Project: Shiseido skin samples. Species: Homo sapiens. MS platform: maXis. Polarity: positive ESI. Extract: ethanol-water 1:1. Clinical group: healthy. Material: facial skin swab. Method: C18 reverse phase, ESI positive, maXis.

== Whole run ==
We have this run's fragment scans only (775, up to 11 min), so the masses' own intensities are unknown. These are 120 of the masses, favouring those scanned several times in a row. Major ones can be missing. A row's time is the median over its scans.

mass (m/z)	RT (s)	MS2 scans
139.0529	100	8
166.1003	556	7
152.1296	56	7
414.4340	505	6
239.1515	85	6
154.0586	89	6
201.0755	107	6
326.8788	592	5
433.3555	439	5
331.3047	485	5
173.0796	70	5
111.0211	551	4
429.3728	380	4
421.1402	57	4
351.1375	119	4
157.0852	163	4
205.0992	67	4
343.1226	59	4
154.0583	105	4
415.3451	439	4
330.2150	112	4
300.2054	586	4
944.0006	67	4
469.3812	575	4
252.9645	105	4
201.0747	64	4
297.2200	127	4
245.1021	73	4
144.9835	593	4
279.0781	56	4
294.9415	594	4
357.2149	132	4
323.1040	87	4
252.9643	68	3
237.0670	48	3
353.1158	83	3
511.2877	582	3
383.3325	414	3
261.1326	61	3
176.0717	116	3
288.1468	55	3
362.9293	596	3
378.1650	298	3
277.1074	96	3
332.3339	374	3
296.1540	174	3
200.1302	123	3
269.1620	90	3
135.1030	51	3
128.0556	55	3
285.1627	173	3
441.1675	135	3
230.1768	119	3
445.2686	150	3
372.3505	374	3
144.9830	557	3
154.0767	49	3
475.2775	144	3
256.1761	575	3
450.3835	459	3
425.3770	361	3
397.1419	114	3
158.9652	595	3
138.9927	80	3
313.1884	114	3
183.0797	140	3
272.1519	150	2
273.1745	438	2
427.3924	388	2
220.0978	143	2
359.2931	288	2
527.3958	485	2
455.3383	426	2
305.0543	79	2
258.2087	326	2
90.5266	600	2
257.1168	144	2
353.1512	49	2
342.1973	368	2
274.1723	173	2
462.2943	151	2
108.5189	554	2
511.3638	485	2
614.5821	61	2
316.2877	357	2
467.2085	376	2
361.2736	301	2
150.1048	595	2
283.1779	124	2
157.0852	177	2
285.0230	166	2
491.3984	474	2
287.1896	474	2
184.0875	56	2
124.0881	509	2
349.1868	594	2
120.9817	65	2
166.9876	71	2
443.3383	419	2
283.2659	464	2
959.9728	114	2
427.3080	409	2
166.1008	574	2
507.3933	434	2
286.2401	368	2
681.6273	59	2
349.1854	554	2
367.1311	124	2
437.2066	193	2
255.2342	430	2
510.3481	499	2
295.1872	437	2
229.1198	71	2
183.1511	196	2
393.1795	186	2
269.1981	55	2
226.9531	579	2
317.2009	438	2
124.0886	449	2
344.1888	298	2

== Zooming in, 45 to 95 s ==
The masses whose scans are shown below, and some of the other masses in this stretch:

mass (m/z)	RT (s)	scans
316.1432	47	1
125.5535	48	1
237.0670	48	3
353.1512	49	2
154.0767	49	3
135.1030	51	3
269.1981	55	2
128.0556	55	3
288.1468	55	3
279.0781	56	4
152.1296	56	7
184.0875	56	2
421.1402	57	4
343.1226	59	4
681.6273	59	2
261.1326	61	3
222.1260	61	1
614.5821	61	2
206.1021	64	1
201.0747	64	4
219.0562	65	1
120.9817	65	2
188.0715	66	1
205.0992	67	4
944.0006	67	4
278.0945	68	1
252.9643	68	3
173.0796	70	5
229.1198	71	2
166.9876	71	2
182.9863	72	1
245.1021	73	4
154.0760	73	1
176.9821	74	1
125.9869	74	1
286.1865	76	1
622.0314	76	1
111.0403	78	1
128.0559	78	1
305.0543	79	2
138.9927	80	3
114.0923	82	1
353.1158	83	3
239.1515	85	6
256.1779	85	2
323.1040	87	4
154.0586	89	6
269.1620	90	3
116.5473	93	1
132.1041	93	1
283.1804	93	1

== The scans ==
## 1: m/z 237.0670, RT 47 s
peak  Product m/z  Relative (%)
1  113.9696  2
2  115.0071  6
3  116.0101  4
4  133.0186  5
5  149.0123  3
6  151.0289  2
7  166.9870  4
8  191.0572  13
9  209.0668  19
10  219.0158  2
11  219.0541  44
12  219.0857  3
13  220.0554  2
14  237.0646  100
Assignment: C14H9N2O2+; most likely C14H8N2O2 as [M+H]+. No structure assigned. This scan alone may not settle the call. Estimated probability 0.82.
Structure candidates for C14H8N2O2 [M+H]+, most likely first: O=c1[nH]c2cc3c4c(cccc4c2[nH]c1=O)C=C3 (0.22) | O=c1ccc2nc(O)cc3c4ccccc4n1c23 (0.09) | O=c1cccc(C#CC#Cc2cccc(=O)[nH]2)[nH]1 (0.07) | other (0.62)

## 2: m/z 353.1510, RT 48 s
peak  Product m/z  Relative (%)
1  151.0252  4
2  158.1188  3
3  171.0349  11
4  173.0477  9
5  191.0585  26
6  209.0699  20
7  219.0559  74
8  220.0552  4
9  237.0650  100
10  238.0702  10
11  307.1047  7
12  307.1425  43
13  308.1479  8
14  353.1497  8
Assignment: Ion formula probably C20H21N2O4+. Estimated probability 0.71.
Peaks: m/z 209.0699 C13H9N2O+ | m/z 237.0650 C14H9N2O2+ | m/z 307.1047 C18H15N2O3+ | m/z 307.1425 C19H19N2O2+ | m/z 353.1497 C20H21N2O4+ precursor

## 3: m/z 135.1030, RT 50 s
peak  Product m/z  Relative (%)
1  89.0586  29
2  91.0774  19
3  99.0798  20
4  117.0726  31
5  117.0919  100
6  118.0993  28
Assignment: C6H15O3+; most likely C6H14O3 as [M+H]+. No structure assigned. This scan alone may not settle the call. Estimated probability 0.78.
Structure candidates for C6H14O3 [M+H]+, most likely first: 3-methylpentane-1,2,4-triol, CC(O)C(C)C(O)CO (0.06) | 1,1'-oxydi-2-propanol, CC(O)COCC(C)O (0.05) | other (0.89)
Peaks: m/z 89.0586 C4H9O2+ | m/z 91.0774 C4H11O2+ | m/z 99.0798 C6H11O+ | m/z 117.0919 C6H13O2+

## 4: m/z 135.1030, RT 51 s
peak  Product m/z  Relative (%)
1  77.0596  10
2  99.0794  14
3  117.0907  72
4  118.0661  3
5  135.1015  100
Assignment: C6H15O3+; most likely C6H14O3 as [M+H]+. No structure assigned. Estimated probability 0.84.
Structure candidates for C6H14O3 [M+H]+, most likely first: 3-methylpentane-1,2,4-triol, CC(O)C(C)C(O)CO (0.07) | 1,1'-oxydi-2-propanol, CC(O)COCC(C)O (0.06) | other (0.87)
Peaks: m/z 77.0596 C3H9O2+ | m/z 99.0794 C6H11O+ | m/z 117.0907 C6H13O2+ | m/z 135.1015 C6H15O3+ precursor

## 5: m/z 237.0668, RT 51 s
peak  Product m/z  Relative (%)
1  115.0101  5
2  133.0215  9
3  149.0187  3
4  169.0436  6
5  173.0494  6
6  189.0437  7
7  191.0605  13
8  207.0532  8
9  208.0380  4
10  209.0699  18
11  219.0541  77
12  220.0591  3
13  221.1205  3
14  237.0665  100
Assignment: C14H9N2O2+; most likely C14H8N2O2 as [M+H]+. No structure assigned. This scan alone may not settle the call. Estimated probability 0.85.
Structure candidates for C14H8N2O2 [M+H]+, most likely first: O=c1[nH]c2cc3c4c(cccc4c2[nH]c1=O)C=C3 (0.22) | O=c1ccc2nc(O)cc3c4ccccc4n1c23 (0.09) | O=c1cccc(C#CC#Cc2cccc(=O)[nH]2)[nH]1 (0.07) | other (0.62)
Peaks: m/z 191.0605 C13H7N2+ | m/z 207.0532 C13H7N2O+ | m/z 209.0699 C13H9N2O+ | m/z 237.0665 C14H9N2O2+ precursor

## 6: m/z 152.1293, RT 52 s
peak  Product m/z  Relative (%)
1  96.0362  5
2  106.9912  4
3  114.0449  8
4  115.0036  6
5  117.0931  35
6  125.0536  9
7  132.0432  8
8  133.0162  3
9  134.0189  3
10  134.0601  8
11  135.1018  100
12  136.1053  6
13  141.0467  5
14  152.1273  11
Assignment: C6H18NO3+; most likely C6H14O3 as [M+NH4]+. No structure assigned. This scan alone may not settle the call. Estimated probability 0.76.
Structure candidates for C6H14O3 [M+NH4]+, most likely first: 1,1'-oxydi-2-propanol, CC(O)COCC(C)O (0.12) | poly(propylene glycol) macromolecule, CC(O)COC(C)CO (0.09) | 3-(3-hydroxypropoxy)propan-1-ol, OCCCOCCCO (0.05) | other (0.74)
Peaks: m/z 135.1018 C6H15O3+ | m/z 152.1273 C6H18NO3+ precursor

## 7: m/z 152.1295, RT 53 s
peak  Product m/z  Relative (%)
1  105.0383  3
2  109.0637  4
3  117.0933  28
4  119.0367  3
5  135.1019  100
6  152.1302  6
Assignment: C6H18NO3+; most likely C6H14O3 as [M+NH4]+. No structure assigned. This scan alone may not settle the call. Estimated probability 0.90.
Structure candidates for C6H14O3 [M+NH4]+, most likely first: 2-(2-Ethoxyethoxy)ethanol, CCOCCOCCO (0.25) | 1,1'-oxydi-2-propanol, CC(O)COCC(C)O (0.05) | 3-(3-hydroxypropoxy)propan-1-ol, OCCCOCCCO (0.04) | other (0.66)
Peaks: m/z 135.1019 C6H15O3+ | m/z 152.1302 C6H18NO3+ precursor

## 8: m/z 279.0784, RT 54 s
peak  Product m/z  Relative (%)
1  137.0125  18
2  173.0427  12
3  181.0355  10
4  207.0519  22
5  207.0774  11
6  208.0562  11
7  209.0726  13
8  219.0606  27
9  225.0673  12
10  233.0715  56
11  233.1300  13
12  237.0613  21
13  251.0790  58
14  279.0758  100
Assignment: Ion formula probably C16H11N2O3+. This scan alone may not settle the call. Estimated probability 0.73.
Peaks: m/z 209.0726 C13H9N2O+ | m/z 225.0673 C13H9N2O2+ | m/z 233.0715 C15H9N2O+ | m/z 251.0790 C15H11N2O2+ | m/z 279.0758 C16H11N2O3+ precursor

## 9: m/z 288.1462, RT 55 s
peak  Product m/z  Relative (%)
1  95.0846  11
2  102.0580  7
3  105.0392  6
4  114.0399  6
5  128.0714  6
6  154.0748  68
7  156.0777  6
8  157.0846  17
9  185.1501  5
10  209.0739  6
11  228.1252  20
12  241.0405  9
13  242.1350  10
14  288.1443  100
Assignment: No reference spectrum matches. No formula scored well. Neutral losses: C2H4O2 to 228.1252.

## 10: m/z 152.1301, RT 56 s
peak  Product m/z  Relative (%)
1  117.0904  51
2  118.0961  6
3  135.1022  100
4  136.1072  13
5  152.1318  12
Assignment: C6H18NO3+; most likely C6H14O3 as [M+NH4]+. No structure assigned. This scan alone may not settle the call. Estimated probability 0.87.
Structure candidates for C6H14O3 [M+NH4]+, most likely first: 2-(2-Ethoxyethoxy)ethanol, CCOCCOCCO (0.22) | 1,1'-oxydi-2-propanol, CC(O)COCC(C)O (0.05) | 3-(3-hydroxypropoxy)propan-1-ol, OCCCOCCCO (0.04) | other (0.69)
Peaks: m/z 117.0904 C6H13O2+ | m/z 135.1022 C6H15O3+

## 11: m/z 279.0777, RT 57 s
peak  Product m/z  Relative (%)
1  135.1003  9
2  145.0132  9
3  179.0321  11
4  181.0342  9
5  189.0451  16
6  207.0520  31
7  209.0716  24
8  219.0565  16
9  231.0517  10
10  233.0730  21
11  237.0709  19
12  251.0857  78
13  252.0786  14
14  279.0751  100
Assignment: Ion formula probably C16H11N2O3+. This scan alone may not settle the call.

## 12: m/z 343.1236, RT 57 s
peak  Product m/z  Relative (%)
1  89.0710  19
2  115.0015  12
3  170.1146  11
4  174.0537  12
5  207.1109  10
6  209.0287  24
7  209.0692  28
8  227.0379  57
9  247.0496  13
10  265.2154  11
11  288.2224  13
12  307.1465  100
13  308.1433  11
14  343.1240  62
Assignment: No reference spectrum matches. No formula scored well. Neutral losses: HCl to 307.1465. Fragments with one fitting formula: 115.0015 C4H3O4+, 89.0710 C3H9N2O+.

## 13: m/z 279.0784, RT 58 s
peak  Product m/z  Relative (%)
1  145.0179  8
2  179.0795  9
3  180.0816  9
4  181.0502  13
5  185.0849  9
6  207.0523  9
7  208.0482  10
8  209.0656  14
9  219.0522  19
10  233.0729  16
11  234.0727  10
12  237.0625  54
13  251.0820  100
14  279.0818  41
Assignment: Ion formula probably C16H11N2O3+. This scan alone may not settle the call.

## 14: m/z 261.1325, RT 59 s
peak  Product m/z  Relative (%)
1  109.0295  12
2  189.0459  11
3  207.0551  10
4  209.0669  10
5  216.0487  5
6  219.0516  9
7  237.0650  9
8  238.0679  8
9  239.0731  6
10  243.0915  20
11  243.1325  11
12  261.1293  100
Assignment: Ion formula probably C10H22NaO6+. This ion alone may not settle the call.

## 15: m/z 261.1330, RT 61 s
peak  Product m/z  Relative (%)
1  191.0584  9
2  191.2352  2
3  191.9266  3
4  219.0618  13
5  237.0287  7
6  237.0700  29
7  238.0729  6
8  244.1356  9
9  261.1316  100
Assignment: Ion formula probably C10H22NaO6+. This ion alone may not settle the call.

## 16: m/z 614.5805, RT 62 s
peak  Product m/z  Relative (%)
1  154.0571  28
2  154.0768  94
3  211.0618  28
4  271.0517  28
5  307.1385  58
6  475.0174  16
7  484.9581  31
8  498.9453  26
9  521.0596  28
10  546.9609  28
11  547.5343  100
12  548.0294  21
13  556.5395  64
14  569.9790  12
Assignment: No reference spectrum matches. Tentative formulas, best first: C41H76NO2+ 0.11.

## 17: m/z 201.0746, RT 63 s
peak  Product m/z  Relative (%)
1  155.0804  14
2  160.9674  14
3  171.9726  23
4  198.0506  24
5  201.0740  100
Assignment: Likely inorganic or metal-containing ion. This scan alone may not settle the call. Estimated probability 0.76.

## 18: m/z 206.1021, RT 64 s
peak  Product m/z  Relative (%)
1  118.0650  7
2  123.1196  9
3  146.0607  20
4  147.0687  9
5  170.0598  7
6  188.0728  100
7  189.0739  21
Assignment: Tentatively Tryptophan, NC(Cc1c[nH]c2ccccc12)C(=O)O (C11H12N2O2, [M+H]+). The selected precursor is its M+1 isotope peak. Estimated probability 0.64.

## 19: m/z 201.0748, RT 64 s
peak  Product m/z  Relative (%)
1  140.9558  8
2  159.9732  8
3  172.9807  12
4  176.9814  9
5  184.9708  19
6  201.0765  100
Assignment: Likely inorganic or metal-containing ion. This scan alone may not settle the call. Estimated probability 0.78.

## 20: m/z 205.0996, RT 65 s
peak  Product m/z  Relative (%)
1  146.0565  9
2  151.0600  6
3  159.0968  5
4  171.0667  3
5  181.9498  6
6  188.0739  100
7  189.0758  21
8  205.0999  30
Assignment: Ion formula probably C11H13N2O2+. This scan alone may not settle the call.

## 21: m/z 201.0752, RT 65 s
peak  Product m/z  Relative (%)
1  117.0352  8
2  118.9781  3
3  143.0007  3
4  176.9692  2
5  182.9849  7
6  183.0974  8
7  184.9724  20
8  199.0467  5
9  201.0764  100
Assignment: Likely inorganic or metal-containing ion. This scan alone may not settle the call. Estimated probability 0.77.

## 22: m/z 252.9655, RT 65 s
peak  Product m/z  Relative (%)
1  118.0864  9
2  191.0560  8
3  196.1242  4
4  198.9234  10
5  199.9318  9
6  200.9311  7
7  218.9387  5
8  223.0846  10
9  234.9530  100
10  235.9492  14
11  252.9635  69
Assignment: Likely inorganic or metal-containing ion. Estimated probability 0.80.

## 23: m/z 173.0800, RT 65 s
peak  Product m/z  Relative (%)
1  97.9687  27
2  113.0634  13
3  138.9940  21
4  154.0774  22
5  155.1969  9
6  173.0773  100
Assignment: Ion formula probably C6H14NaO4+. This ion alone may not settle the call.

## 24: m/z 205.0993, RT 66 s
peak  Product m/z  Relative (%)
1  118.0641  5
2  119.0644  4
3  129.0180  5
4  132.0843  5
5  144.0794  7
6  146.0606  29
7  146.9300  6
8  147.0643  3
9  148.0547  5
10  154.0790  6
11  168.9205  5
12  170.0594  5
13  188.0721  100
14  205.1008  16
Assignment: Likely Tryptophan, NC(Cc1c[nH]c2ccccc12)C(=O)O (C11H12N2O2, [M+H]+). This scan alone may not settle the call. Estimated probability 0.70.
Structure candidates for C11H12N2O2 [M+H]+, most likely first: Tryptophan, NC(Cc1c[nH]c2ccccc12)C(=O)O (0.70) | other (0.30)
Peaks: m/z 118.0641 C8H8N+ (*c1c[nH]c2ccccc12) | m/z 144.0794 C10H10N+ | m/z 146.0606 C9H8NO+ | m/z 170.0594 C11H8NO+ | m/z 188.0721 C11H10NO2+

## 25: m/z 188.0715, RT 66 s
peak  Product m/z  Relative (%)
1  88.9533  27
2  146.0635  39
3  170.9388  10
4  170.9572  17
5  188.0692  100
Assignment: Appears at about the same time as scan 24, and the two masses fit one molecule, C11H12N2O2, as [M+H]+ there and [M+H-NH3]+ here. The ion is then C11H10NO2+.

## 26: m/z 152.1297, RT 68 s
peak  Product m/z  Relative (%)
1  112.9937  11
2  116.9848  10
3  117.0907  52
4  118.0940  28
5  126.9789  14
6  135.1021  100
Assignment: C6H18NO3+; most likely C6H14O3 as [M+NH4]+. No structure assigned. Estimated probability 0.79. Class: Organooxygen compounds.
Structure candidates for C6H14O3 [M+NH4]+, most likely first: 1,1'-oxydi-2-propanol, CC(O)COCC(C)O (0.17) | poly(propylene glycol) macromolecule, CC(O)COC(C)CO (0.12) | 3-(3-hydroxypropoxy)propan-1-ol, OCCCOCCCO (0.07) | other (0.64)
Peaks: m/z 117.0907 C6H13O2+ | m/z 135.1021 C6H15O3+

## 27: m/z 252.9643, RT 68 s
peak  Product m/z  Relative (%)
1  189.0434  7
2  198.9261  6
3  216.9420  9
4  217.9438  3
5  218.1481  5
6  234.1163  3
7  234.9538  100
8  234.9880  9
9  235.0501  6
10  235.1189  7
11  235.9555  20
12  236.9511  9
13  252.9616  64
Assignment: Likely inorganic or metal-containing ion. Estimated probability 0.80.

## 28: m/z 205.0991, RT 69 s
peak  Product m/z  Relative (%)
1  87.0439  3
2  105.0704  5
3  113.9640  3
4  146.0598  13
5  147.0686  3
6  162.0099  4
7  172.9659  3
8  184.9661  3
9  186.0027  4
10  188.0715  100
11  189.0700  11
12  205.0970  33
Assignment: Tentatively Tryptophan, NC(Cc1c[nH]c2ccccc12)C(=O)O or a related isomer (C11H12N2O2, [M+H]+). This scan alone may not settle the call. Estimated probability 0.62.
Structure candidates for C11H12N2O2 [M+H]+, most likely first: Tryptophan, NC(Cc1c[nH]c2ccccc12)C(=O)O (0.41) | 2-(1H-indol-3-ylmethylamino)acetic acid, O=C(O)CNCc1c[nH]c2ccccc12 (0.09) | other (0.50)
Peaks: m/z 105.0704 C8H9+ | m/z 146.0598 C9H8NO+ | m/z 188.0715 C11H10NO2+ | m/z 205.0970 C11H13N2O2+ precursor

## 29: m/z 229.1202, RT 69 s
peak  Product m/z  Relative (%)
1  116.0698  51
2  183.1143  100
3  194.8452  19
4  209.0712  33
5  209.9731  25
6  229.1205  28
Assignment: Tentatively Pyroglutamylvaline, CC(C)C(NC(=O)C1CCC(=O)N1)C(=O)O or a related isomer (C10H16N2O4, [M+H]+). Estimated probability 0.50. Class: Carboxylic acids and derivatives. This scan alone may not settle the call.
Structure candidates for C10H16N2O4 [M+H]+, most likely first: Pyroglutamylvaline, CC(C)C(NC(=O)C1CCC(=O)N1)C(=O)O (0.19) | Hydroxyprolyl-Proline, O=C(O)C1CCCN1C(=O)C1CC(O)CN1 (0.04) | other (0.77)
Peaks: m/z 116.0698 C5H10NO2+ | m/z 183.1143 C9H15N2O2+ | m/z 229.1205 C10H17N2O4+ precursor

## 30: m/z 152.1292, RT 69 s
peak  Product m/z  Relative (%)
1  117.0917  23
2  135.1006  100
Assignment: C6H18NO3+; most likely C6H14O3 as [M+NH4]+. No structure assigned. This scan alone may not settle the call. Estimated probability 0.89.
Structure candidates for C6H14O3 [M+NH4]+, most likely first: 2-(2-Ethoxyethoxy)ethanol, CCOCCOCCO (0.25) | 1,1'-oxydi-2-propanol, CC(O)COCC(C)O (0.05) | 3-(3-hydroxypropoxy)propan-1-ol, OCCCOCCCO (0.04) | other (0.66)
Peaks: m/z 117.0917 C6H13O2+ | m/z 135.1006 C6H15O3+

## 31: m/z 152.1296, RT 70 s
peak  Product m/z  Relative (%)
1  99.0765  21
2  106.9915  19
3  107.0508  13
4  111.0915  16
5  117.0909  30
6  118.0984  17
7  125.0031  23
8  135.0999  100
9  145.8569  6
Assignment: C6H18NO3+; most likely C6H14O3 as [M+NH4]+. No structure assigned. This scan alone may not settle the call. Estimated probability 0.91.
Structure candidates for C6H14O3 [M+NH4]+, most likely first: 1,1'-oxydi-2-propanol, CC(O)COCC(C)O (0.12) | 2-(2-Ethoxyethoxy)ethanol, CCOCCOCCO (0.09) | other (0.79)
Peaks: m/z 117.0909 C6H13O2+ | m/z 135.0999 C6H15O3+

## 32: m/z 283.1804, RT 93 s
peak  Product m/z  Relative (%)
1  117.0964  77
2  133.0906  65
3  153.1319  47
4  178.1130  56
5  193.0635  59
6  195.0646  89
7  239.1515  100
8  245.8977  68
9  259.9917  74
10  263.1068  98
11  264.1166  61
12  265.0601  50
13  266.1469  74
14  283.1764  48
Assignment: Ion formula probably C18H23N2O+. This scan alone may not settle the call. Much of the strong signal is not assigned to this ion.

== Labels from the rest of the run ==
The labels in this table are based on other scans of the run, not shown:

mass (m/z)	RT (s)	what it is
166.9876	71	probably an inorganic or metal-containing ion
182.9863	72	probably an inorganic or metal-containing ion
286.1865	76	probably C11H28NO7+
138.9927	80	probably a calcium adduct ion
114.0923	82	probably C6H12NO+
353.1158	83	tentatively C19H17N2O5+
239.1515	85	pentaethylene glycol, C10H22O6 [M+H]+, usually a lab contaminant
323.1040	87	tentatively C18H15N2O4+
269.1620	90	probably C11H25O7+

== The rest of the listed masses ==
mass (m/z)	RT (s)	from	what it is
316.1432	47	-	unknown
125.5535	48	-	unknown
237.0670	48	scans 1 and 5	probably C14H8N2O2 [M+H]+
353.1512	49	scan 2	tentatively C20H21N2O4+
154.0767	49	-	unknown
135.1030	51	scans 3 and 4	probably C6H14O3 [M+H]+
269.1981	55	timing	probably [2M+H]+ of the molecule that gives 135.1030 (C6H14O3)
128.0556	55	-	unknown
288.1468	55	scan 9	unknown
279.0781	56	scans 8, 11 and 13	tentatively C16H11N2O3+
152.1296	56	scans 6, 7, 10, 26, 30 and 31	probably C6H14O3 [M+NH4]+
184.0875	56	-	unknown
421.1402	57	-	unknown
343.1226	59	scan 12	unknown
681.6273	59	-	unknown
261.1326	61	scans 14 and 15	tentatively C10H22NaO6+
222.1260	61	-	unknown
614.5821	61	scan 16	unknown
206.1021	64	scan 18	perhaps an isotope peak of C11H13N2O2+
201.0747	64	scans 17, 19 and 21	probably an inorganic or metal-containing ion
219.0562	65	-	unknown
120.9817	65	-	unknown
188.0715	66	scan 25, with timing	probably [M+H-NH3]+ of the molecule that gives 205.0992 (likely Tryptophan)
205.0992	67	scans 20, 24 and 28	likely Tryptophan, C11H12N2O2 [M+H]+
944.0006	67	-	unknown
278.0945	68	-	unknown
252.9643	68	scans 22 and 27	probably an inorganic or metal-containing ion
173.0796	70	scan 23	tentatively C6H14NaO4+
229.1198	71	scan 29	tentatively Pyroglutamylvaline or an isomer, C10H16N2O4 [M+H]+
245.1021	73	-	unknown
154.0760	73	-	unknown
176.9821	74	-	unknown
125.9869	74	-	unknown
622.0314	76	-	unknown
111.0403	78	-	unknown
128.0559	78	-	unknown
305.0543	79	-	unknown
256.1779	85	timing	probably [M+NH4]+ of the molecule that gives 239.1515 (pentaethylene glycol), usually a lab contaminant
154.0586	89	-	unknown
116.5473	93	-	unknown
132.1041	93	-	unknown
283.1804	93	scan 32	tentatively C18H23N2O+ (the spectrum may be mixed)

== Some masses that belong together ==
- At 51 s, 2 masses probably come from one molecule, C6H14O3: 135.1030 [M+H]+ and 269.1981 [2M+H]+.
- At 67 s, 2 masses probably come from one molecule, likely Tryptophan (C11H12N2O2): 205.0992 [M+H]+ and 188.0715 [M+H-NH3]+.
- At 85 s, 2 masses probably come from one molecule, pentaethylene glycol (C10H22O6), usually a lab contaminant: 239.1515 [M+H]+ and 256.1779 [M+NH4]+.